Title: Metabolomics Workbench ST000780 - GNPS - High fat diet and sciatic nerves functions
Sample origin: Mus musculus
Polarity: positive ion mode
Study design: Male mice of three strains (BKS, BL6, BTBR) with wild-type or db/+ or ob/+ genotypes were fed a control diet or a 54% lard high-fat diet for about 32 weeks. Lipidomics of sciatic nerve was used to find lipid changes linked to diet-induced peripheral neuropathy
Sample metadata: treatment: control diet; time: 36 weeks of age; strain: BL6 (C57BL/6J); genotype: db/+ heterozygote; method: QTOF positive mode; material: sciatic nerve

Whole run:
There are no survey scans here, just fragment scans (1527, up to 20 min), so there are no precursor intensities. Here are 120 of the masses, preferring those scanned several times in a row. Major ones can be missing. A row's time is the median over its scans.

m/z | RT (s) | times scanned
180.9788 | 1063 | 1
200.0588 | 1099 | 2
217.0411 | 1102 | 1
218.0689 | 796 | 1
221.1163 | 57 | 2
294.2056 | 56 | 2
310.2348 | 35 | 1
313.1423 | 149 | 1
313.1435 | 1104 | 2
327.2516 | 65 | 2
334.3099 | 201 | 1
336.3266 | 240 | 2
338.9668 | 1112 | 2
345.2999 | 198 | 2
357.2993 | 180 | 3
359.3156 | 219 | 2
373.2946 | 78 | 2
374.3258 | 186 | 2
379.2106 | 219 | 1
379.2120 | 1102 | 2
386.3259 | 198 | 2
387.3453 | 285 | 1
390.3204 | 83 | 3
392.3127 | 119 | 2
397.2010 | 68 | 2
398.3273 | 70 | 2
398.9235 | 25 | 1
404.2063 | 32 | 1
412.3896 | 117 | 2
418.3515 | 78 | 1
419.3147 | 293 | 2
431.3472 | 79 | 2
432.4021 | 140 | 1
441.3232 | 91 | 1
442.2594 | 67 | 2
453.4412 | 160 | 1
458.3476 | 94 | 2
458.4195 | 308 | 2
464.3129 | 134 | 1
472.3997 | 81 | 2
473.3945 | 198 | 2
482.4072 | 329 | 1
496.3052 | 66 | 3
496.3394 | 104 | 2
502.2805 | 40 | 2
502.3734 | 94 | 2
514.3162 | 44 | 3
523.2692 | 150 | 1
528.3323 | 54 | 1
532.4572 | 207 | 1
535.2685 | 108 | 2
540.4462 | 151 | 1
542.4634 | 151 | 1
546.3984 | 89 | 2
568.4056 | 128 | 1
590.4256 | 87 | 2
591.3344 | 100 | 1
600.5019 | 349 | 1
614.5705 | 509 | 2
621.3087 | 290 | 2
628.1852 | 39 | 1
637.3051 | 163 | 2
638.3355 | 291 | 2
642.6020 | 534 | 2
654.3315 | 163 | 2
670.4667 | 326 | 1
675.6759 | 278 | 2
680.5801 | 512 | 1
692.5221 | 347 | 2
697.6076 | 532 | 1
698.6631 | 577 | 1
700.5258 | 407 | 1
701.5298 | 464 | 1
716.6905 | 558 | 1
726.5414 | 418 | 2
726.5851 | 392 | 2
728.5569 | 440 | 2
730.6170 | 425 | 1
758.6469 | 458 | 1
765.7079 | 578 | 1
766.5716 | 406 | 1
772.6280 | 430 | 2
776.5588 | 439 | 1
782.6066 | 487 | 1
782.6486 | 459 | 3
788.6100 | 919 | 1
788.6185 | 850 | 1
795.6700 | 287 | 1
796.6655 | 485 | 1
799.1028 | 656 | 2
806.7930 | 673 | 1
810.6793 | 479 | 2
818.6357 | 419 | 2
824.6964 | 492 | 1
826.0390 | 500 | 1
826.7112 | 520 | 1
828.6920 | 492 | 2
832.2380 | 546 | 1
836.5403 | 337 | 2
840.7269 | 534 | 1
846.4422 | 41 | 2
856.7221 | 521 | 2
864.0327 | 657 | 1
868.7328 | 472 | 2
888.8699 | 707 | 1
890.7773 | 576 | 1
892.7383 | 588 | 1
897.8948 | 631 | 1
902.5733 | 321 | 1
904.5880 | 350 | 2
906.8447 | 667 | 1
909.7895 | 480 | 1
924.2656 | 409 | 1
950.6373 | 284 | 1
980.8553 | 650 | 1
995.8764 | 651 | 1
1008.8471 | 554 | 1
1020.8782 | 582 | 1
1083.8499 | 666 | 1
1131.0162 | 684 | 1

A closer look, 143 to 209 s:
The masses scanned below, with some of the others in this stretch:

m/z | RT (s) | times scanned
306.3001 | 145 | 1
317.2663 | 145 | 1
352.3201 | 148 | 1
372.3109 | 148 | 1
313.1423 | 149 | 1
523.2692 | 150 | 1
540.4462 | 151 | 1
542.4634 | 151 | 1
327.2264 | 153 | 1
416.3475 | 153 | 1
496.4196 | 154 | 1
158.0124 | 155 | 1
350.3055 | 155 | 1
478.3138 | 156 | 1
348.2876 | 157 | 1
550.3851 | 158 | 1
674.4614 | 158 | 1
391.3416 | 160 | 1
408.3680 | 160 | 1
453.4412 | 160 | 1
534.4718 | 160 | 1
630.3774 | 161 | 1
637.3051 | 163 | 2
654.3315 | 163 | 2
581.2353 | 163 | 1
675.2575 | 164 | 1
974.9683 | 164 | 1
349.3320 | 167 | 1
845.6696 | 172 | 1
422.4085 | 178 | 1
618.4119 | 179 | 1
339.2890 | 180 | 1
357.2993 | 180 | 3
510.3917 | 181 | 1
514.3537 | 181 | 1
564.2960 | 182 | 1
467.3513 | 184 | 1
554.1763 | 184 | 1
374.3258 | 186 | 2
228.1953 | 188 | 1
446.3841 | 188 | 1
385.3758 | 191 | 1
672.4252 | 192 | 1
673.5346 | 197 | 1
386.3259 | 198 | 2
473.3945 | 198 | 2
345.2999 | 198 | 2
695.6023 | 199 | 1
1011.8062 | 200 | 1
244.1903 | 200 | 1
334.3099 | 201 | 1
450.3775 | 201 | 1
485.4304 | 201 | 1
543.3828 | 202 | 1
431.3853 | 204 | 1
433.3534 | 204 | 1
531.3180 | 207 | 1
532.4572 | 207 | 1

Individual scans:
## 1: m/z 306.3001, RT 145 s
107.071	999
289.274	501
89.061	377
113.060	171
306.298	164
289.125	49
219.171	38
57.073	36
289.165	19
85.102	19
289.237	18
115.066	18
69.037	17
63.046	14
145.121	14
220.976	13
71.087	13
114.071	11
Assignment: C17H40NO3+; most likely C17H36O3 as [M+NH4]+. No structure assigned.
Structure candidates for C17H36O3 [M+NH4]+, most likely first: 2-(2-tridecoxyethoxy)ethanol, CCCCCCCCCCCCCOCCOCCO (0.44); 2-[2-(11-methyldodecoxy)ethoxy]ethanol, CC(C)CCCCCCCCCCOCCOCCO (0.03); something else (0.53)
Peak formulas, by exact mass: 107.071 C4H11O3+; 289.274 C17H37O3+ loss of NH3; 306.298 C17H40NO3+ precursor

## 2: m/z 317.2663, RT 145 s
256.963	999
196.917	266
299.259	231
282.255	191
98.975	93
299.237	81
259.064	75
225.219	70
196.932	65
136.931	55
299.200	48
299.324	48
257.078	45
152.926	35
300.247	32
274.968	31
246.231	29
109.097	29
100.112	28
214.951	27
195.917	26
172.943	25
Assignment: Tentative composition C18H37O4+. The call may need more than this one scan.

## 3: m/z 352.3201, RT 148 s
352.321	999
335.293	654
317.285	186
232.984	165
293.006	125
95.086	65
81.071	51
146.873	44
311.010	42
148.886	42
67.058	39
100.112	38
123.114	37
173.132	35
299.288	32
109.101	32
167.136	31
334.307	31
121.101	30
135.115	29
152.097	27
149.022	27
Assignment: The ion is C22H42NO2+.
Peak formulas, by exact mass: 95.086 C7H11+; 100.112 C6H14N+; 109.101 C8H13+; 121.101 C9H13+; 173.132 C13H17+; 317.285 C22H37O+ loss of H2O + NH3; 335.293 C22H39O2+ loss of NH3; 352.321 C22H42NO2+ precursor

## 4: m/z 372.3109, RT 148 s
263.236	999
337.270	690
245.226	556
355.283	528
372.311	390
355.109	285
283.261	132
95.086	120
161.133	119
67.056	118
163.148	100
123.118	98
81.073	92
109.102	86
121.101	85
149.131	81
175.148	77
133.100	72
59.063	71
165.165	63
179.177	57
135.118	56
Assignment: [M+NH4]+ of MG 18:2, C21H38O4.
Peak formulas, by exact mass: 95.086 C7H11+; 109.102 C8H13+; 121.101 C9H13+; 123.118 C9H15+; 133.100 C10H13+; 135.118 C10H15+; 161.133 C12H17+; 163.148 C12H19+; 165.165 C12H21+; 175.148 C13H19+; 245.226 C18H29+; 263.236 C18H31O+; 355.283 C21H39O4+ loss of NH3; 372.311 C21H42NO4+ precursor

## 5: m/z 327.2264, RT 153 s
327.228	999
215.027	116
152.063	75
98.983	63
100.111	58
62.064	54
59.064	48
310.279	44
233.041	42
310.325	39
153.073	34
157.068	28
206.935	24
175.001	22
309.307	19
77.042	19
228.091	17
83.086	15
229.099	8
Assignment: Fragments with one fitting formula: 100.111 C6H14N+, 83.086 C6H11+. Formula: undetermined. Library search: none.

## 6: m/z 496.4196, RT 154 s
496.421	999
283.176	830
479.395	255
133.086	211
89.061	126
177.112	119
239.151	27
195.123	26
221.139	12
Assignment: C26H58NO7+; most likely C26H54O7 as [M+NH4]+. No structure assigned. Likely class: Organooxygen compounds.
Peak formulas, by exact mass: 283.176 C12H27O7+; 479.395 C26H55O7+ loss of NH3; 496.421 C26H58NO7+ precursor

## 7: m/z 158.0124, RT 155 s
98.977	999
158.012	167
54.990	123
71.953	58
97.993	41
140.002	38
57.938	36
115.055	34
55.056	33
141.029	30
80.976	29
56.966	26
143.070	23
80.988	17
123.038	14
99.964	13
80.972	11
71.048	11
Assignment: Reads as inorganic or metal-containing ion.

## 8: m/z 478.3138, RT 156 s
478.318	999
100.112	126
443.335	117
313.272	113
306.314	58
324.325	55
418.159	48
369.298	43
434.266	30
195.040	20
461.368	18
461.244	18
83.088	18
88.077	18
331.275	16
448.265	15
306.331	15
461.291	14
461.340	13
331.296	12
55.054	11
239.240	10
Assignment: Losses from the precursor: NH3 to 461.291. Fragments with one fitting formula: 100.112 C6H14N+, 88.077 C4H10NO+, 55.054 C4H7+. Formula: undetermined. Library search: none.

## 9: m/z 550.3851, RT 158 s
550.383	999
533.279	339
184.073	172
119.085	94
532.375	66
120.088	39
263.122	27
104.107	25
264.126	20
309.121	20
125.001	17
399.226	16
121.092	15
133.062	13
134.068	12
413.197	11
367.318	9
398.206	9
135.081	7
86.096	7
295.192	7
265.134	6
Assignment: Fragments are those of a lysophosphatidylcholine. Mass fits LPC 20:1, C28H56NO7P, as [M+H]+.
Peak formulas, by exact mass: 104.107 C5H14NO+; 119.085 C9H11+; 125.001 C2H6O4P+; 184.073 C5H15NO4P+; 532.375 C28H55NO6P+ loss of H2O; 550.383 C28H57NO7P+ precursor

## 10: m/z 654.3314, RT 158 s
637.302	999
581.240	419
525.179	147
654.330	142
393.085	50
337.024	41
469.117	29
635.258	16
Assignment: Tentatively CC(C)(C)c1ccc(OP2(=O)OCC3(CO2)COP(=O)(Oc2ccc(C(C)(C)C)cc2C(C)(C)C)OC3)c(C(C)(C)C)c1 (C33H50O8P2, [M+NH4]+).
Structure candidates for C33H50O8P2 [M+NH4]+, most likely first: CC(C)(C)c1ccc(OP2(=O)OCC3(CO2)COP(=O)(Oc2ccc(C(C)(C)C)cc2C(C)(C)C)OC3)c(C(C)(C)C)c1 (0.63); something else (0.37)
Peak formulas, by exact mass: 337.024 C11H15O8P2+; 393.085 C15H23O8P2+; 525.179 C25H35O8P2+; 581.240 C29H43O8P2+ loss of C4H11N; 637.302 C33H51O8P2+ loss of NH3; 654.330 C33H54NO8P2+ precursor

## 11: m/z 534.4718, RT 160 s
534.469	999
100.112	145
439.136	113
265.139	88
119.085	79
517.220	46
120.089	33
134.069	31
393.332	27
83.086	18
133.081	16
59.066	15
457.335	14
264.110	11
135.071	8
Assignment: Fragments with one fitting formula: 119.085 C9H11+, 100.112 C6H14N+, 83.086 C6H11+. Formula: undetermined. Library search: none.

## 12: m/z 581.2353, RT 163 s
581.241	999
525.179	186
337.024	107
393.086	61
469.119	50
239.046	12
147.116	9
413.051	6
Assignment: Formula: undetermined. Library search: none. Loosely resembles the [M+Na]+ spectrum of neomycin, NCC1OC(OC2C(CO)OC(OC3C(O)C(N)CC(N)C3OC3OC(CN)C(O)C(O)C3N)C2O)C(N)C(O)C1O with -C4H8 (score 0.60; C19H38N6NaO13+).

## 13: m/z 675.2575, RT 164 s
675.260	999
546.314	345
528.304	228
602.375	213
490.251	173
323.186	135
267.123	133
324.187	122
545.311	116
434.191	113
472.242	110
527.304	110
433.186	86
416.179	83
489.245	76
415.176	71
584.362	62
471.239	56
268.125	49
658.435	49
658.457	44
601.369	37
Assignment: Comes out with scan 10, and the two masses fit one molecule, C33H50O8P2, as [M+NH4]+ there and [M+K]+ here. The ion is then C33H50KO8P2+.

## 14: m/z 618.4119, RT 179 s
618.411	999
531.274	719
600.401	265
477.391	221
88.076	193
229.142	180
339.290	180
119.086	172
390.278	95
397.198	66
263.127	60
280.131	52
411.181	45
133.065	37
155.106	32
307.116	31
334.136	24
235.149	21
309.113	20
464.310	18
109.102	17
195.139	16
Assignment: PE 27:2, C32H60NO8P, [M+H]+; phosphatidylethanolamine by its class-specific fragments.
Peak formulas, by exact mass: 88.076 C4H10NO+; 119.086 C9H11+; 133.065 C9H9O+; 155.106 C9H15O2+; 263.127 C15H19O4+; 280.131 C11H23NO5P+; 339.290 C21H39O3+; 390.278 C20H41NO4P+; 397.198 C17H34O8P+; 600.401 C32H59NO7P+ loss of H2O; 618.411 C32H61NO8P+ precursor

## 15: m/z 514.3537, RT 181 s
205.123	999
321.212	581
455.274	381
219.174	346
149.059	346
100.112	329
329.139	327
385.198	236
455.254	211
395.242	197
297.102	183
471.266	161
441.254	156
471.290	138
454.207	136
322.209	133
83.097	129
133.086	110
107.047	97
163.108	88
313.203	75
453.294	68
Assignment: Fragments with one fitting formula: 100.112 C6H14N+. Formula: undetermined. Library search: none.

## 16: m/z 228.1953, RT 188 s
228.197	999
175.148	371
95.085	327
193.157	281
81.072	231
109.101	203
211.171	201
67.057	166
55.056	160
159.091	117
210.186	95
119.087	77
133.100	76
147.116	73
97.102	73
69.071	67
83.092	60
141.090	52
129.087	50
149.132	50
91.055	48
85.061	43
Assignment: C13H26NO2+; most likely C13H25NO2 as [M+H]+. No structure assigned.
Structure candidates for C13H25NO2 [M+H]+, most likely first: 13-aminotridec-8-enoic acid, NCCCCC=CCCCCCCC(=O)O (0.52); 1-(heptan-2-ylamino)cyclopentane-1-carboxylic acid, CCCCCC(C)NC1(C(=O)O)CCCC1 (0.03); something else (0.45)
Peak formulas, by exact mass: 69.071 C5H9+; 91.055 C7H7+; 95.085 C7H11+; 97.102 C7H13+; 109.101 C8H13+; 119.087 C9H11+; 147.116 C11H15+; 149.132 C11H17+; 175.148 C13H19+ loss of 2 H2O + NH3; 210.186 C13H24NO+ loss of H2O; 211.171 C13H23O2+ loss of NH3; 228.197 C13H26NO2+ precursor

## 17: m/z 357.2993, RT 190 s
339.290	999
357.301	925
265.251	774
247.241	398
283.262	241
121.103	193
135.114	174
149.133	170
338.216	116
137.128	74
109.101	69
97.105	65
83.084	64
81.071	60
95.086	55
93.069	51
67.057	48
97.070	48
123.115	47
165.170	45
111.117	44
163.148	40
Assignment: The ion is C21H41O4+.
Peak formulas, by exact mass: 81.071 C6H9+; 95.086 C7H11+; 109.101 C8H13+; 111.117 C8H15+; 121.103 C9H13+; 149.133 C11H17+; 163.148 C12H19+; 247.241 C18H31+; 265.251 C18H33O+ loss of C3H8O3; 283.262 C18H35O2+ loss of C3H6O2; 339.290 C21H39O3+ loss of H2O; 357.301 C21H41O4+ precursor

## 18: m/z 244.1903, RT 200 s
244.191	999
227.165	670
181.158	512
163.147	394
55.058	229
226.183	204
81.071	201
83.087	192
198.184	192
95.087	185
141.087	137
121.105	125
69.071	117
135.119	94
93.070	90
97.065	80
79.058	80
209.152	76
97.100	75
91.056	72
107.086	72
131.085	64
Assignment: The ion is C13H26NO3+.
Peak formulas, by exact mass: 69.071 C5H9+; 81.071 C6H9+; 83.087 C6H11+; 93.070 C7H9+; 95.087 C7H11+; 97.065 C6H9O+; 97.100 C7H13+; 107.086 C8H11+; 131.085 C10H11+; 181.158 C12H21O+ loss of CH5NO2; 227.165 C13H23O3+ loss of NH3; 244.191 C13H26NO3+ precursor

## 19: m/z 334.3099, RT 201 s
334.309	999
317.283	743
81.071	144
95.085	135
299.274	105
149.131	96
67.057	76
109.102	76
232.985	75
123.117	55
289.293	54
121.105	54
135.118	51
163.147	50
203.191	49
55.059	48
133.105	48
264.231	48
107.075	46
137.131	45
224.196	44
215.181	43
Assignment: The ion is C22H40NO+.
Peak formulas, by exact mass: 81.071 C6H9+; 95.085 C7H11+; 109.102 C8H13+; 123.117 C9H15+; 135.118 C10H15+; 264.231 C17H30NO+ loss of C5H10; 299.274 C22H35+ loss of H2O + NH3; 317.283 C22H37O+ loss of NH3; 334.309 C22H40NO+ precursor

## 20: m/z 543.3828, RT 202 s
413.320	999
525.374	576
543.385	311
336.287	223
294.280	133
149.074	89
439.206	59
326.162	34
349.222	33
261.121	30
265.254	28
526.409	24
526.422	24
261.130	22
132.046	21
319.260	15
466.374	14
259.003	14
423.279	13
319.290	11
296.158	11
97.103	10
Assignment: C29H55N2O5S+; most likely C29H54N2O5S as [M+H]+. No structure assigned. Likely class: Fatty Acyls.
Structure candidates for C29H54N2O5S [M+H]+, most likely first: CCCCCCCCC=CCCCCCCCC(=O)SCCNC(=O)CCNC(=O)C(O)C(C)(C)CO (in silico) (0.17); something else (0.83)
Peak formulas, by exact mass: 149.074 C5H13N2OS+; 294.280 C19H36NO+; 525.374 C29H53N2O4S+ loss of H2O; 543.385 C29H55N2O5S+ precursor

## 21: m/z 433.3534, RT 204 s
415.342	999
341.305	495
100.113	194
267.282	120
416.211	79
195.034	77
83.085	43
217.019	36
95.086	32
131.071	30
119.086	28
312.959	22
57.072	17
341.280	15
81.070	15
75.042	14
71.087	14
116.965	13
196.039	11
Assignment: [M+H]+ of C24H48O6; a weak lead is 3-(2,3-Dihydroxypropoxy)-2-hydroxypropyl stearate, CCCCCCCCCCCCCCCCCC(=O)OCC(O)COCC(O)CO or something close to it. Likely class: Glycerolipids.
Peak formulas, by exact mass: 83.085 C6H11+; 341.305 C21H41O3+ loss of C3H8O3; 415.342 C24H47O5+ loss of H2O

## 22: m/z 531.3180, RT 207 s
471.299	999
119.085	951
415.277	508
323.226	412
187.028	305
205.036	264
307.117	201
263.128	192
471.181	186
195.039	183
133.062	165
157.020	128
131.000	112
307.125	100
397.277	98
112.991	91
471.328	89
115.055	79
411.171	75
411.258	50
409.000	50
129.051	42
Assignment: Losses from the precursor: C2H4O2 to 471.299. Fragments with one fitting formula: 115.055 C9H7+. Formula: undetermined. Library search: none.

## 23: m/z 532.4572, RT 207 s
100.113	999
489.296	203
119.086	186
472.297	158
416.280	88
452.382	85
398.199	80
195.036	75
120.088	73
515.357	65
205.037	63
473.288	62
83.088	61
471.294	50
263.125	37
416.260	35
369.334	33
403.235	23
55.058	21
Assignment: Fragments with one fitting formula: 119.086 C9H11+, 100.113 C6H14N+. Formula: undetermined. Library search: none.

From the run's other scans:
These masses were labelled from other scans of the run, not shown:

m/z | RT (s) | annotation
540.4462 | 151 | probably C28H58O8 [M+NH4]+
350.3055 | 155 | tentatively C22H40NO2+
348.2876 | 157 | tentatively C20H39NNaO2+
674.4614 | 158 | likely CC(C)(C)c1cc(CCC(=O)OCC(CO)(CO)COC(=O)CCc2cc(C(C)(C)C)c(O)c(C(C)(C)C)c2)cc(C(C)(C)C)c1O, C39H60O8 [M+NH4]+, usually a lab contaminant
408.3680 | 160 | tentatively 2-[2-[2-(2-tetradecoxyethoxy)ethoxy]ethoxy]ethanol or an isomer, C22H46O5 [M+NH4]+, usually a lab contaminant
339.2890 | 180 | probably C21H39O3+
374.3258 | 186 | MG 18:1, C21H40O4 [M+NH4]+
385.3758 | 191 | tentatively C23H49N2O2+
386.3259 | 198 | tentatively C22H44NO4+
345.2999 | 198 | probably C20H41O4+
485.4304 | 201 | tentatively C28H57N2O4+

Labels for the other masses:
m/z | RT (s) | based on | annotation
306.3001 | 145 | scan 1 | probably C17H36O3 [M+NH4]+, in a PEG-type series, so probably a contaminant
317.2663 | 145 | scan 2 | tentatively C18H37O4+
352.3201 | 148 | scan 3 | C22H42NO2+
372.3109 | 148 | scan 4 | MG 18:2, C21H38O4 [M+NH4]+
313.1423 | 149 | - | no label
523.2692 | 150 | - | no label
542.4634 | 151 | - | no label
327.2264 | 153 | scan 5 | no label
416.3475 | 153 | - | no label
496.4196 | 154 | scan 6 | probably C26H54O7 [M+NH4]+
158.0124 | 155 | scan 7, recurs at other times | probably an inorganic or metal-containing ion (perhaps background, or a peak's tail)
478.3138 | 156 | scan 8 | no label
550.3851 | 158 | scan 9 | LPC 20:1, C28H56NO7P [M+H]+
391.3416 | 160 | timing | probably [M+H]+ of the molecule that gives 408.3680 (C22H46O5), usually a lab contaminant
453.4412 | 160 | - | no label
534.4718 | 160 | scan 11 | no label
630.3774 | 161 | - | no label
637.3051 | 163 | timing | probably [M+H]+ of the molecule that gives 654.3315 (C33H50O8P2), usually a lab contaminant
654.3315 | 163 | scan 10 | tentatively CC(C)(C)c1ccc(OP2(=O)OCC3(CO2)COP(=O)(Oc2ccc(C(C)(C)C)cc2C(C)(C)C)OC3)c(C(C)(C)C)c1, C33H50O8P2 [M+NH4]+, usually a lab contaminant
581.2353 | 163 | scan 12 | no label
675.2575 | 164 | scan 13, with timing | probably [M+K]+ of the molecule that gives 654.3315 (C33H50O8P2), usually a lab contaminant
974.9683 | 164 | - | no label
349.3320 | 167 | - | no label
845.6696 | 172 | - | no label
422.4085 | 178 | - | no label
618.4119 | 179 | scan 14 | PE 27:2, C32H60NO8P [M+H]+
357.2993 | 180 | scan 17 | C21H41O4+
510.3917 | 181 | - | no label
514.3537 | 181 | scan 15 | no label
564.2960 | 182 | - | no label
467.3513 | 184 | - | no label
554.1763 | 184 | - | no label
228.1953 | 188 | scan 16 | probably C13H25NO2 [M+H]+
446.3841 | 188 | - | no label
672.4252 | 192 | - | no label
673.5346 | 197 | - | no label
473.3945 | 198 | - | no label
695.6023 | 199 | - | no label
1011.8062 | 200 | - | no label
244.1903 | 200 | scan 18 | C13H26NO3+
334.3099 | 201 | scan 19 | C22H40NO+
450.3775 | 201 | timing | probably [M+NH4]+ of the molecule that gives 433.3534 (C24H48O6), usually a lab contaminant
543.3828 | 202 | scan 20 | probably C29H54N2O5S [M+H]+
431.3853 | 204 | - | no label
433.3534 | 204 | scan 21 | tentatively 3-(2,3-Dihydroxypropoxy)-2-hydroxypropyl stearate or an isomer, C24H48O6 [M+H]+, usually a lab contaminant
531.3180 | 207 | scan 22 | no label
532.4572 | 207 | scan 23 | no label

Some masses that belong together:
- At 160 s, 2 masses probably come from one molecule, tentatively 2-[2-[2-(2-tetradecoxyethoxy)ethoxy]ethoxy]ethanol or an isomer (C22H46O5), usually a lab contaminant: 408.3680 [M+NH4]+ and 391.3416 [M+H]+.
- At 163 s, 3 masses probably come from one molecule, tentatively CC(C)(C)c1ccc(OP2(=O)OCC3(CO2)COP(=O)(Oc2ccc(C(C)(C)C)cc2C(C)(C)C)OC3)c(C(C)(C)C)c1 (C33H50O8P2), usually a lab contaminant: 654.3315 [M+NH4]+, 637.3051 [M+H]+ and 675.2575 [M+K]+.
- At 204 s, 2 masses probably come from one molecule, tentatively 3-(2,3-Dihydroxypropoxy)-2-hydroxypropyl stearate or an isomer (C24H48O6), usually a lab contaminant: 433.3534 [M+H]+ and 450.3775 [M+NH4]+.